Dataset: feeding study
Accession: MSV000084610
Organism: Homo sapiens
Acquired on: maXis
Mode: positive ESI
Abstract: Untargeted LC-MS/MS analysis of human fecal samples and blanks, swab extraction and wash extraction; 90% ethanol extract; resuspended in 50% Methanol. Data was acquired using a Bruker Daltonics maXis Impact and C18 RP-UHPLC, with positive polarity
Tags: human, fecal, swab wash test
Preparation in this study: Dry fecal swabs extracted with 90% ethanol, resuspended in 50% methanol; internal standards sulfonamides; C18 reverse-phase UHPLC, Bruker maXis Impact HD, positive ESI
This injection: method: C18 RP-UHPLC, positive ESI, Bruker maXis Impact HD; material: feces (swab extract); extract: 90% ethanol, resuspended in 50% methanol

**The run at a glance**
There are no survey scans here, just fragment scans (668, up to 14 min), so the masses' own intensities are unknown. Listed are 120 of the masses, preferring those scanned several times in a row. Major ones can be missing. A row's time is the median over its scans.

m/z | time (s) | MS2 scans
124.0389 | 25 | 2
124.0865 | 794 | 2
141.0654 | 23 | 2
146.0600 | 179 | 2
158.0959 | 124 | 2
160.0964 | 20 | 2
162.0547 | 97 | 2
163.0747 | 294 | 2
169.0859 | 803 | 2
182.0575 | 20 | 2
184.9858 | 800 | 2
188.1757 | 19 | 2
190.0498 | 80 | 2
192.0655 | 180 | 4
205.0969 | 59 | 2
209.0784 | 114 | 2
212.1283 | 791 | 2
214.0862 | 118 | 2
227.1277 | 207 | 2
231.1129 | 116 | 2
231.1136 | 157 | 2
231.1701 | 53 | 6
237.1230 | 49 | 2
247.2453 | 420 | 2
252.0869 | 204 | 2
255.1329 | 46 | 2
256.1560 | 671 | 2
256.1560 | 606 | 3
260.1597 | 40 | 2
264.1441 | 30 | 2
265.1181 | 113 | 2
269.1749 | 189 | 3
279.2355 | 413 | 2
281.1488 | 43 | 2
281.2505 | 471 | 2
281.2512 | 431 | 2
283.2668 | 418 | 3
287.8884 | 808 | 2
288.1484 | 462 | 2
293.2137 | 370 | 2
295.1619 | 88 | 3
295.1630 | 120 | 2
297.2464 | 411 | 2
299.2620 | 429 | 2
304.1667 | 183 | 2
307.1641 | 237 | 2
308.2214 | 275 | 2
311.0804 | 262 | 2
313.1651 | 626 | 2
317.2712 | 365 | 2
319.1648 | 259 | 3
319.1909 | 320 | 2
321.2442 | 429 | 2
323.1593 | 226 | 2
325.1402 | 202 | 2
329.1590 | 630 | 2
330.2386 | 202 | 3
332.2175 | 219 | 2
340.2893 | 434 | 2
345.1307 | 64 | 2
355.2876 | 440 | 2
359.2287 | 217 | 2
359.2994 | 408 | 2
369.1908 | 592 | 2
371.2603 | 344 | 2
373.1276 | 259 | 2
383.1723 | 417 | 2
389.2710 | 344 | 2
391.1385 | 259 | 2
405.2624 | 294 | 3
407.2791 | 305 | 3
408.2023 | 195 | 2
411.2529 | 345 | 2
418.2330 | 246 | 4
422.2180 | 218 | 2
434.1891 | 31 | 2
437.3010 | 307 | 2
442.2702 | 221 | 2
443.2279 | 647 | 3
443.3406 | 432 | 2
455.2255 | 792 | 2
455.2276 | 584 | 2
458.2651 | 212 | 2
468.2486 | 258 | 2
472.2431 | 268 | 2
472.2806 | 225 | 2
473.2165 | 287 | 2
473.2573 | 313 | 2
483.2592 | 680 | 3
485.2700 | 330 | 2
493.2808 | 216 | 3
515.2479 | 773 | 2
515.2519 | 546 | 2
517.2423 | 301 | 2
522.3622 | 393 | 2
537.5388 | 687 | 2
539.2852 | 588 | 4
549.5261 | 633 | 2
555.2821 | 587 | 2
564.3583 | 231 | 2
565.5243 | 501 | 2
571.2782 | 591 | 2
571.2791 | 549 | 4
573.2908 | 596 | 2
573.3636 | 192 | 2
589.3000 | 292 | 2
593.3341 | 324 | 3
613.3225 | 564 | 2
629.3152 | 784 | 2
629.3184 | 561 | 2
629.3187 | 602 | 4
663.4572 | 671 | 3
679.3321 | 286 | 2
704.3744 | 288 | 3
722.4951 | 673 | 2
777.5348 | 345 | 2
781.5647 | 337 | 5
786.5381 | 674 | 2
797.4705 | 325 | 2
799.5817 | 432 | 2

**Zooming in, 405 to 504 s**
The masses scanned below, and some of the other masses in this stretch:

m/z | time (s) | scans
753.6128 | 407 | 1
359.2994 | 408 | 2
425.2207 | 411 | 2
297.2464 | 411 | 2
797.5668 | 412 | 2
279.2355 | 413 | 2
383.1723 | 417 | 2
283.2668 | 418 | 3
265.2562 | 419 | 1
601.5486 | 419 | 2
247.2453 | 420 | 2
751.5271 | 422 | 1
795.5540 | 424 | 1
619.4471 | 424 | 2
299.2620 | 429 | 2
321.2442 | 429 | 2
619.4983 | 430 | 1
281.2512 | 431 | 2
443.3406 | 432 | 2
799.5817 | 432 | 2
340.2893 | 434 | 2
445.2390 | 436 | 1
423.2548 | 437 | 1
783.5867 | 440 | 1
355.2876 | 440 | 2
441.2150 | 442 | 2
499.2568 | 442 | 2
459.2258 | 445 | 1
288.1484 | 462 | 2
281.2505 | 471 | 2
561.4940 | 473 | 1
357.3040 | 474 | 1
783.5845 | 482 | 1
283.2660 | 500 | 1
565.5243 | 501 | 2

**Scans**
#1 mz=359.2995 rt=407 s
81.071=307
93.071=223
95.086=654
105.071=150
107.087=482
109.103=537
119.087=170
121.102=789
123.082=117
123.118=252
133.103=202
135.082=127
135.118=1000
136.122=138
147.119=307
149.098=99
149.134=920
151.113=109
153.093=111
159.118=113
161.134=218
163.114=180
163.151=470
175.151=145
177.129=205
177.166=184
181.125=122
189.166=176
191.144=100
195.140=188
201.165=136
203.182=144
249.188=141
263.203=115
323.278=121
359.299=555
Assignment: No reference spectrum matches. No confident formula. Losses from the precursor: 2 H2O to 323.278. Small ions: 149.134 C11H17+, 135.118 C10H15+, 123.118 C9H15+, 109.103 C8H13+, 107.087 C8H11+, 95.086 C7H11+, 93.071 C7H9+, 81.071 C6H9+.

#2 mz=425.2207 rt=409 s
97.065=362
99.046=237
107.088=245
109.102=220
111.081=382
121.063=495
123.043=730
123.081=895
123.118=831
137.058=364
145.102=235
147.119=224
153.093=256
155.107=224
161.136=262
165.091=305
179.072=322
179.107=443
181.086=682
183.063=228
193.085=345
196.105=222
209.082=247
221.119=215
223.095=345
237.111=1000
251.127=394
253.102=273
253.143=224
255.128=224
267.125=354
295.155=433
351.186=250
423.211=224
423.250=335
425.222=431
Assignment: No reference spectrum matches. Formula candidates: C22H33O8+, score 0.11. Small ions: 123.118 C9H15+, 109.102 C8H13+.

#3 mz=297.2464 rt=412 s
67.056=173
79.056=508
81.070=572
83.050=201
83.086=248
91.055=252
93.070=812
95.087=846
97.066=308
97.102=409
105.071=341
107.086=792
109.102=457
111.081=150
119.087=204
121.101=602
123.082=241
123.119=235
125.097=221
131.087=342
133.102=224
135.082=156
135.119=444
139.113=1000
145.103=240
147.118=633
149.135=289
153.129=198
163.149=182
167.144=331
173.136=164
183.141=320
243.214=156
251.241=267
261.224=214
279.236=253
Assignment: Best ion formula, uncertain: C18H33O3+. A better scan would help confirm this.
Peak assignments:
m/z 67.056 C5H7+
m/z 79.056 C6H7+
m/z 81.070 C6H9+
m/z 83.050 C5H7O+
m/z 83.086 C6H11+
m/z 91.055 C7H7+
m/z 93.070 C7H9+
m/z 95.087 C7H11+
m/z 97.066 C6H9O+
m/z 97.102 C7H13+
m/z 105.071 C8H9+
m/z 107.086 C8H11+
m/z 109.102 C8H13+
m/z 111.081 C7H11O+
m/z 119.087 C9H11+
m/z 125.097 C8H13O+
m/z 131.087 C10H11+
m/z 133.102 C10H13+
m/z 135.082 C9H11O+
m/z 139.113 C9H15O+
m/z 145.103 C11H13+
m/z 147.118 C11H15+
m/z 153.129 C10H17O+
m/z 163.149 C12H19+
m/z 167.144 C11H19O+

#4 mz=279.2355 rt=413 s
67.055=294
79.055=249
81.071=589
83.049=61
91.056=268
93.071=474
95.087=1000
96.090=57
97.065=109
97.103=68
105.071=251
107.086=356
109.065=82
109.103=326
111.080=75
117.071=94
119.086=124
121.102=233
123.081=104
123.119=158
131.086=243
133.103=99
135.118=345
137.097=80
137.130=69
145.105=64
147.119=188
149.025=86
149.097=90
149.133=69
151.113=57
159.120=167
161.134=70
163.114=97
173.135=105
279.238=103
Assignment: Likely the lipid FA 18:3 (C18H30O2, [M+H]+).
Peak assignments:
m/z 67.055 C5H7+
m/z 79.055 C6H7+
m/z 81.071 C6H9+
m/z 83.049 C5H7O+
m/z 91.056 C7H7+
m/z 93.071 C7H9+
m/z 95.087 C7H11+
m/z 97.065 C6H9O+
m/z 97.103 C7H13+
m/z 105.071 C8H9+
m/z 107.086 C8H11+
m/z 109.065 C7H9O+
m/z 109.103 C8H13+
m/z 111.080 C7H11O+
m/z 117.071 C9H9+
m/z 119.086 C9H11+
m/z 131.086 C10H11+
m/z 135.118 C10H15+
m/z 137.097 C9H13O+
m/z 149.097 C10H13O+
m/z 149.133 C11H17+
m/z 151.113 C10H15O+

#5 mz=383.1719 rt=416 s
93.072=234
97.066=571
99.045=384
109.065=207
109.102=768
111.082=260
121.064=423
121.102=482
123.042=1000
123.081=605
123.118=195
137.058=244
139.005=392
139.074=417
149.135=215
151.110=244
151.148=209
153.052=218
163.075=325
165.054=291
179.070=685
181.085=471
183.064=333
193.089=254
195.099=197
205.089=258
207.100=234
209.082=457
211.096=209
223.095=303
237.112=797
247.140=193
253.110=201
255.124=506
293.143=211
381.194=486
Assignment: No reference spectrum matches. Formula candidates: C19H27O8+, score 0.38. Losses from the precursor: C6H10O4 to 237.112. Small ions: 123.118 C9H15+, 109.102 C8H13+.

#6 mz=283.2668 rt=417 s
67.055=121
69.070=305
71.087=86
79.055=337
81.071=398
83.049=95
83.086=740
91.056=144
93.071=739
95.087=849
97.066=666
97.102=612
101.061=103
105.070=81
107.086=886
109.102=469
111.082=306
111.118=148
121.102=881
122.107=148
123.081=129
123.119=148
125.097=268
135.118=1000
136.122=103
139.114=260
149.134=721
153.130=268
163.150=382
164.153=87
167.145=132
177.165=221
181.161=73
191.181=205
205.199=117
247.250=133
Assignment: Ion C18H35O2+, likely [M+H]+ of C18H34O2; structure open. Class: Fatty Acyls.
Peak assignments:
m/z 67.055 C5H7+
m/z 69.070 C5H9+
m/z 79.055 C6H7+
m/z 81.071 C6H9+
m/z 83.049 C5H7O+
m/z 83.086 C6H11+
m/z 93.071 C7H9+
m/z 95.087 C7H11+
m/z 97.066 C6H9O+
m/z 97.102 C7H13+
m/z 101.061 C5H9O2+
m/z 105.070 C8H9+
m/z 107.086 C8H11+
m/z 109.102 C8H13+
m/z 111.082 C7H11O+
m/z 111.118 C8H15+
m/z 125.097 C8H13O+
m/z 135.118 C10H15+
m/z 167.145 C11H19O+

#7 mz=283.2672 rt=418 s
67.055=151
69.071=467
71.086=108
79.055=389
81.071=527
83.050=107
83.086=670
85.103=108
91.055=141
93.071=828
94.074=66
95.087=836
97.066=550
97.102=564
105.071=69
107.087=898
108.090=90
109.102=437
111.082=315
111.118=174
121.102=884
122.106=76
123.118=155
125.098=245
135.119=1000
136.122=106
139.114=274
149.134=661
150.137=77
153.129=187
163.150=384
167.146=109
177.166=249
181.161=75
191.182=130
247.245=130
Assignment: Ion C18H35O2+, likely [M+H]+ of C18H34O2; structure open.
Peak assignments:
m/z 67.055 C5H7+
m/z 69.071 C5H9+
m/z 71.086 C5H11+
m/z 79.055 C6H7+
m/z 81.071 C6H9+
m/z 83.050 C5H7O+
m/z 83.086 C6H11+
m/z 85.103 C6H13+
m/z 91.055 C7H7+
m/z 93.071 C7H9+
m/z 95.087 C7H11+
m/z 97.066 C6H9O+
m/z 97.102 C7H13+
m/z 105.071 C8H9+
m/z 107.087 C8H11+
m/z 109.102 C8H13+
m/z 111.082 C7H11O+
m/z 111.118 C8H15+
m/z 123.118 C9H15+
m/z 125.098 C8H13O+
m/z 135.119 C10H15+

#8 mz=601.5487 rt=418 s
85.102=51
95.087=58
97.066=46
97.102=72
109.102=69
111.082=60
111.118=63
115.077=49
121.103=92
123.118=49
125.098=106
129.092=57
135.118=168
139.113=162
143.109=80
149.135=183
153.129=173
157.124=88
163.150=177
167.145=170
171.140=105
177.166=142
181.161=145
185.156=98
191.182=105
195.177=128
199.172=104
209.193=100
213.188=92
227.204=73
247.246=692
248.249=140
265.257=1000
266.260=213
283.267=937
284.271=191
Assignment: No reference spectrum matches. No confident formula. Small ions: 139.113 C9H15O+, 135.118 C10H15+, 129.092 C7H13O2+, 125.098 C8H13O+, 111.118 C8H15+, 109.102 C8H13+, 97.102 C7H13+, 95.087 C7H11+, 85.102 C6H13+.

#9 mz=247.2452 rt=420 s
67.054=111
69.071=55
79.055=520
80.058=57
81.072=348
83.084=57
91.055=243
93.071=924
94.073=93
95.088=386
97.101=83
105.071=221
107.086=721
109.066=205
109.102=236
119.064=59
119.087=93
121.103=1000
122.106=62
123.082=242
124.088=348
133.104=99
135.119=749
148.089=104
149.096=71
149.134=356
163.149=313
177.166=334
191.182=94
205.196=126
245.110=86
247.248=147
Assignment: Appears at about the same time as scan 6, and together they fit one molecule, C18H34O2, as [M+H]+ there and [M+H-2H2O]+ here. So this ion is probably C18H31+.
Peak assignments:
m/z 67.054 C5H7+
m/z 69.071 C5H9+
m/z 79.055 C6H7+
m/z 83.084 C6H11+
m/z 91.055 C7H7+
m/z 93.071 C7H9+
m/z 97.101 C7H13+
m/z 105.071 C8H9+
m/z 107.086 C8H11+
m/z 109.102 C8H13+
m/z 135.119 C10H15+
m/z 149.134 C11H17+
m/z 163.149 C12H19+
m/z 205.196 C15H25+

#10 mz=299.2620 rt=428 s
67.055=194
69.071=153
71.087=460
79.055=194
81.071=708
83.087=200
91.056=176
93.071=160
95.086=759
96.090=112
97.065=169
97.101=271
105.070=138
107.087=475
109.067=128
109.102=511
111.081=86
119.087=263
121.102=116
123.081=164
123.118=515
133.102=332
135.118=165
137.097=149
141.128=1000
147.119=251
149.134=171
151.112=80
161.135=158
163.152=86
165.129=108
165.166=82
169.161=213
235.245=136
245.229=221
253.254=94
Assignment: Tentatively 10-Oxooctadecanoic acid, CCCCCCCCC(=O)CCCCCCCCC(=O)O (C18H34O3, [M+H]+).
Structure candidates for C18H34O3 [M+H]+, most likely first:
10-Oxooctadecanoic acid, CCCCCCCCC(=O)CCCCCCCCC(=O)O, p=0.65
something else, p=0.35
Peak assignments:
m/z 67.055 C5H7+
m/z 69.071 C5H9+
m/z 71.087 C5H11+
m/z 79.055 C6H7+
m/z 81.071 C6H9+
m/z 83.087 C6H11+
m/z 91.056 C7H7+
m/z 93.071 C7H9+
m/z 95.086 C7H11+
m/z 97.065 C6H9O+
m/z 97.101 C7H13+
m/z 105.070 C8H9+
m/z 107.087 C8H11+
m/z 109.102 C8H13+
m/z 111.081 C7H11O+
m/z 119.087 C9H11+
m/z 123.118 C9H15+
m/z 133.102 C10H13+
m/z 135.118 C10H15+
m/z 137.097 C9H13O+
m/z 141.128 C9H17O+
m/z 149.134 C11H17+
m/z 151.112 C10H15O+
m/z 245.229 C18H29+
m/z 253.254 C17H33O+

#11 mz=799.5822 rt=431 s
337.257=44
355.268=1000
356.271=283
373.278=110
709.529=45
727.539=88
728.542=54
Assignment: Best ion formula, uncertain: C48H79O9+. Much of the strong signal is not assigned to this ion.

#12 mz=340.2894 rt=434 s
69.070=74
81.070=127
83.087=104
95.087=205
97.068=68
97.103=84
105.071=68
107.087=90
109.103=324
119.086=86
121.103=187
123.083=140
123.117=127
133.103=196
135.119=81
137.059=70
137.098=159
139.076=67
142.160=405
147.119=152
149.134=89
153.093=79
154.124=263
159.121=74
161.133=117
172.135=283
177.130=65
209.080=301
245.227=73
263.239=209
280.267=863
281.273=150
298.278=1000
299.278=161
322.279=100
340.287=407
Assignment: Best ion formula, uncertain: C20H38NO3+. Much of the strong signal is not assigned to this ion.

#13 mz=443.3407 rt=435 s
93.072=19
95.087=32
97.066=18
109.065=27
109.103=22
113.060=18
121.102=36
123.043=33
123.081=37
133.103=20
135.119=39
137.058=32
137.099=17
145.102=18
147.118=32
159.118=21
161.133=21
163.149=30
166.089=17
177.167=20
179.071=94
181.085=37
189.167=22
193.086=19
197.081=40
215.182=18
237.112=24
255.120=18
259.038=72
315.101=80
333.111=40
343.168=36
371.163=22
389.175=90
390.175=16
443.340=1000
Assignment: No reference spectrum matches. No confident formula. Small ions: 163.149 C12H19+, 95.087 C7H11+, 93.072 C7H9+.

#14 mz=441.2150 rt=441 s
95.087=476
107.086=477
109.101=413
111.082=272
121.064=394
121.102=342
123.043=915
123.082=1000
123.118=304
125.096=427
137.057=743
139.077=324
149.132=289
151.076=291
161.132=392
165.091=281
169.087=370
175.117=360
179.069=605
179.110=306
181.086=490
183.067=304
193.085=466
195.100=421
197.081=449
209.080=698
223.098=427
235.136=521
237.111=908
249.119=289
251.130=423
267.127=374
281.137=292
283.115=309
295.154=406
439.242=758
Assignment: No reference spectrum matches. No confident formula. Losses from the precursor: C6H10O4 to 295.154. Small ions: 123.118 C9H15+, 107.086 C8H11+, 95.087 C7H11+.

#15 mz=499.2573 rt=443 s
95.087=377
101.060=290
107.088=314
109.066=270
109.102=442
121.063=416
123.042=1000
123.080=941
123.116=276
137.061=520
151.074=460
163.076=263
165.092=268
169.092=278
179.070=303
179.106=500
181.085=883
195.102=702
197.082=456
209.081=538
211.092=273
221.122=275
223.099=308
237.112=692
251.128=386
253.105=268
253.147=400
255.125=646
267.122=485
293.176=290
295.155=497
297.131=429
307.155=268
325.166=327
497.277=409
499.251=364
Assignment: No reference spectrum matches. No confident formula. Small ions: 109.102 C8H13+, 95.087 C7H11+.

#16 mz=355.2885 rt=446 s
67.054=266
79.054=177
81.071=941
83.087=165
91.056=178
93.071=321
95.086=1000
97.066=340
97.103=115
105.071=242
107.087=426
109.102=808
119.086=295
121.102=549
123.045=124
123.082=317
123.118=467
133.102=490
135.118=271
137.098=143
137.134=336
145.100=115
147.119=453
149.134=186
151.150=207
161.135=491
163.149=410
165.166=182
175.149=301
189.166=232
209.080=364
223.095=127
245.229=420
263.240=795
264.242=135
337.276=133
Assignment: Ion C21H39O4+, likely [M+H]+ of C21H38O4; structure open.
Peak assignments:
m/z 67.054 C5H7+
m/z 79.054 C6H7+
m/z 81.071 C6H9+
m/z 83.087 C6H11+
m/z 93.071 C7H9+
m/z 95.086 C7H11+
m/z 97.066 C6H9O+
m/z 97.103 C7H13+
m/z 105.071 C8H9+
m/z 107.087 C8H11+
m/z 109.102 C8H13+
m/z 119.086 C9H11+
m/z 123.118 C9H15+
m/z 133.102 C10H13+
m/z 135.118 C10H15+
m/z 137.134 C10H17+
m/z 145.100 C11H13+
m/z 151.150 C11H19+
m/z 163.149 C12H19+
m/z 175.149 C13H19+
m/z 189.166 C14H21+
m/z 245.229 C18H29+
m/z 263.240 C18H31O+
m/z 337.276 C21H37O3+

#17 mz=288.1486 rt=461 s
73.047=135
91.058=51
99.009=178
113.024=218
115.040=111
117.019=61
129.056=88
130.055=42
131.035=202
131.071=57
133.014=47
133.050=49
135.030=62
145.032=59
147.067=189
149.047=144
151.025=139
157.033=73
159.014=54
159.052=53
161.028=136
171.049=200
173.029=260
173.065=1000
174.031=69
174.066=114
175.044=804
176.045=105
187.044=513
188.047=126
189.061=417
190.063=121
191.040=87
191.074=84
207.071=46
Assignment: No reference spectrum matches. No confident formula. Small ions: 99.009 C4H3O3+.

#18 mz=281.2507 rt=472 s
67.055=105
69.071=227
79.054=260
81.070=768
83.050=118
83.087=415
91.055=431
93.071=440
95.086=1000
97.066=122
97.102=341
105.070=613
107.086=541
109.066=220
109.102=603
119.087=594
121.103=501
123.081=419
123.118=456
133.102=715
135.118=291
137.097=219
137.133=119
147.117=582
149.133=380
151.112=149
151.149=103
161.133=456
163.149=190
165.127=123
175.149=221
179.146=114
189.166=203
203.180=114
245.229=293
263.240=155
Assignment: Best ion formula, uncertain: C18H33O2+.
Peak assignments:
m/z 67.055 C5H7+
m/z 69.071 C5H9+
m/z 79.054 C6H7+
m/z 81.070 C6H9+
m/z 83.050 C5H7O+
m/z 83.087 C6H11+
m/z 91.055 C7H7+
m/z 93.071 C7H9+
m/z 95.086 C7H11+
m/z 97.066 C6H9O+
m/z 97.102 C7H13+
m/z 105.070 C8H9+
m/z 107.086 C8H11+
m/z 109.066 C7H9O+
m/z 109.102 C8H13+
m/z 119.087 C9H11+
m/z 123.118 C9H15+
m/z 133.102 C10H13+
m/z 135.118 C10H15+
m/z 137.097 C9H13O+
m/z 137.133 C10H17+
m/z 147.117 C11H15+
m/z 149.133 C11H17+
m/z 151.112 C10H15O+
m/z 151.149 C11H19+
m/z 163.149 C12H19+
m/z 165.127 C11H17O+
m/z 203.180 C15H23+

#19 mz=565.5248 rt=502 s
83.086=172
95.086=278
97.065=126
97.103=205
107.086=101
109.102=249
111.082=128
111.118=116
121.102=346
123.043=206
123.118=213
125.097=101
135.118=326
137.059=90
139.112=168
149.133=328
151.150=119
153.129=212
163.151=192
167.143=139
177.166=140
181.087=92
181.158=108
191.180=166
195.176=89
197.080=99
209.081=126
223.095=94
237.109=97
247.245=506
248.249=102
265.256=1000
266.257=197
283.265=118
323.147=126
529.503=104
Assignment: Ion formula C36H69O4+; adduct and structure open. A better scan would help confirm this.
Peak assignments:
m/z 83.086 C6H11+
m/z 95.086 C7H11+
m/z 97.065 C6H9O+
m/z 97.103 C7H13+
m/z 107.086 C8H11+
m/z 109.102 C8H13+
m/z 111.082 C7H11O+
m/z 111.118 C8H15+
m/z 123.118 C9H15+
m/z 125.097 C8H13O+
m/z 135.118 C10H15+
m/z 137.059 C8H9O2+
m/z 139.112 C9H15O+
m/z 149.133 C11H17+
m/z 153.129 C10H17O+
m/z 167.143 C11H19O+
m/z 177.166 C13H21+
m/z 181.087 C10H13O3+
m/z 181.158 C12H21O+
m/z 191.180 C14H23+
m/z 195.176 C13H23O+
m/z 283.265 C18H35O2+
m/z 529.503 C36H65O2+

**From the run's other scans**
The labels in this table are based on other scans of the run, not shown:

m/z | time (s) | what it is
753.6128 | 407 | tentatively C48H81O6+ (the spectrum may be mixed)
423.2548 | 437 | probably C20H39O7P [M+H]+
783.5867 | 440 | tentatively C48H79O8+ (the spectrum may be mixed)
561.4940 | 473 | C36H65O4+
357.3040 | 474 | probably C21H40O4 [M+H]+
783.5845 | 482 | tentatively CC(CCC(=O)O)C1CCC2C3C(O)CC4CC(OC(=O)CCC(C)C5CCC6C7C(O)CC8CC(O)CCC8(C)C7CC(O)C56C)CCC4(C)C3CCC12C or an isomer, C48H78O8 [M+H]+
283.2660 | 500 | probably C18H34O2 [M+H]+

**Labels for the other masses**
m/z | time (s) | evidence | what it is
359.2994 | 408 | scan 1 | no label
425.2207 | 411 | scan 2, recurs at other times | no label (perhaps background, or a peak's tail)
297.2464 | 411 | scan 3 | tentatively C18H33O3+
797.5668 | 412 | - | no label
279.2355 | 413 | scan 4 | likely FA 18:3, C18H30O2 [M+H]+
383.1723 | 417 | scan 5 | no label
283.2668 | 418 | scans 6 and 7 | probably C18H34O2 [M+H]+
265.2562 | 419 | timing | probably [M+H-H2O]+ of the molecule that gives 283.2668 (C18H34O2)
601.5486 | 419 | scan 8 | no label
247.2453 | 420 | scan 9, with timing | probably [M+H-2H2O]+ of the molecule that gives 283.2668 (C18H34O2)
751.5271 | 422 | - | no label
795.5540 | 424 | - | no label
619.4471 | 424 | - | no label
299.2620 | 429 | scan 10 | tentatively 10-Oxooctadecanoic acid, C18H34O3 [M+H]+
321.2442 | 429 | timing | probably [M+Na]+ of the molecule that gives 299.2620 (tentatively 10-Oxooctadecanoic acid)
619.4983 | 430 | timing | probably [2M+Na]+ of the molecule that gives 299.2620 (tentatively 10-Oxooctadecanoic acid)
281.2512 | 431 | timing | probably [M+H-H2O]+ of the molecule that gives 299.2620 (tentatively 10-Oxooctadecanoic acid)
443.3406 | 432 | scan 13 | no label
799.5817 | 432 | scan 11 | tentatively C48H79O9+ (the spectrum may be mixed)
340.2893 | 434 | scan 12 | tentatively C20H38NO3+ (the spectrum may be mixed)
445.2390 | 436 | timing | probably [M+Na]+ of the molecule that gives 423.2548 (C20H39O7P)
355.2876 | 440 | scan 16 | probably C21H38O4 [M+H]+
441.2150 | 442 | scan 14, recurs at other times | no label (perhaps background, or a peak's tail)
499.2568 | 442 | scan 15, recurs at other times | no label (perhaps background, or a peak's tail)
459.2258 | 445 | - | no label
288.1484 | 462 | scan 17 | no label
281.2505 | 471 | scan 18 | tentatively C18H33O2+
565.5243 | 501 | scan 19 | probably C36H69O4+

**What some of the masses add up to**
- At 418 s, 3 masses probably come from one molecule, C18H34O2: 283.2668 [M+H]+, 265.2562 [M+H-H2O]+ and 247.2453 [M+H-2H2O]+.
- At 429 s, 4 masses probably come from one molecule, tentatively 10-Oxooctadecanoic acid (C18H34O3): 299.2620 [M+H]+, 321.2442 [M+Na]+, 281.2512 [M+H-H2O]+ and 619.4983 [2M+Na]+.
- At 437 s, 2 masses probably come from one molecule, C20H39O7P: 423.2548 [M+H]+ and 445.2390 [M+Na]+.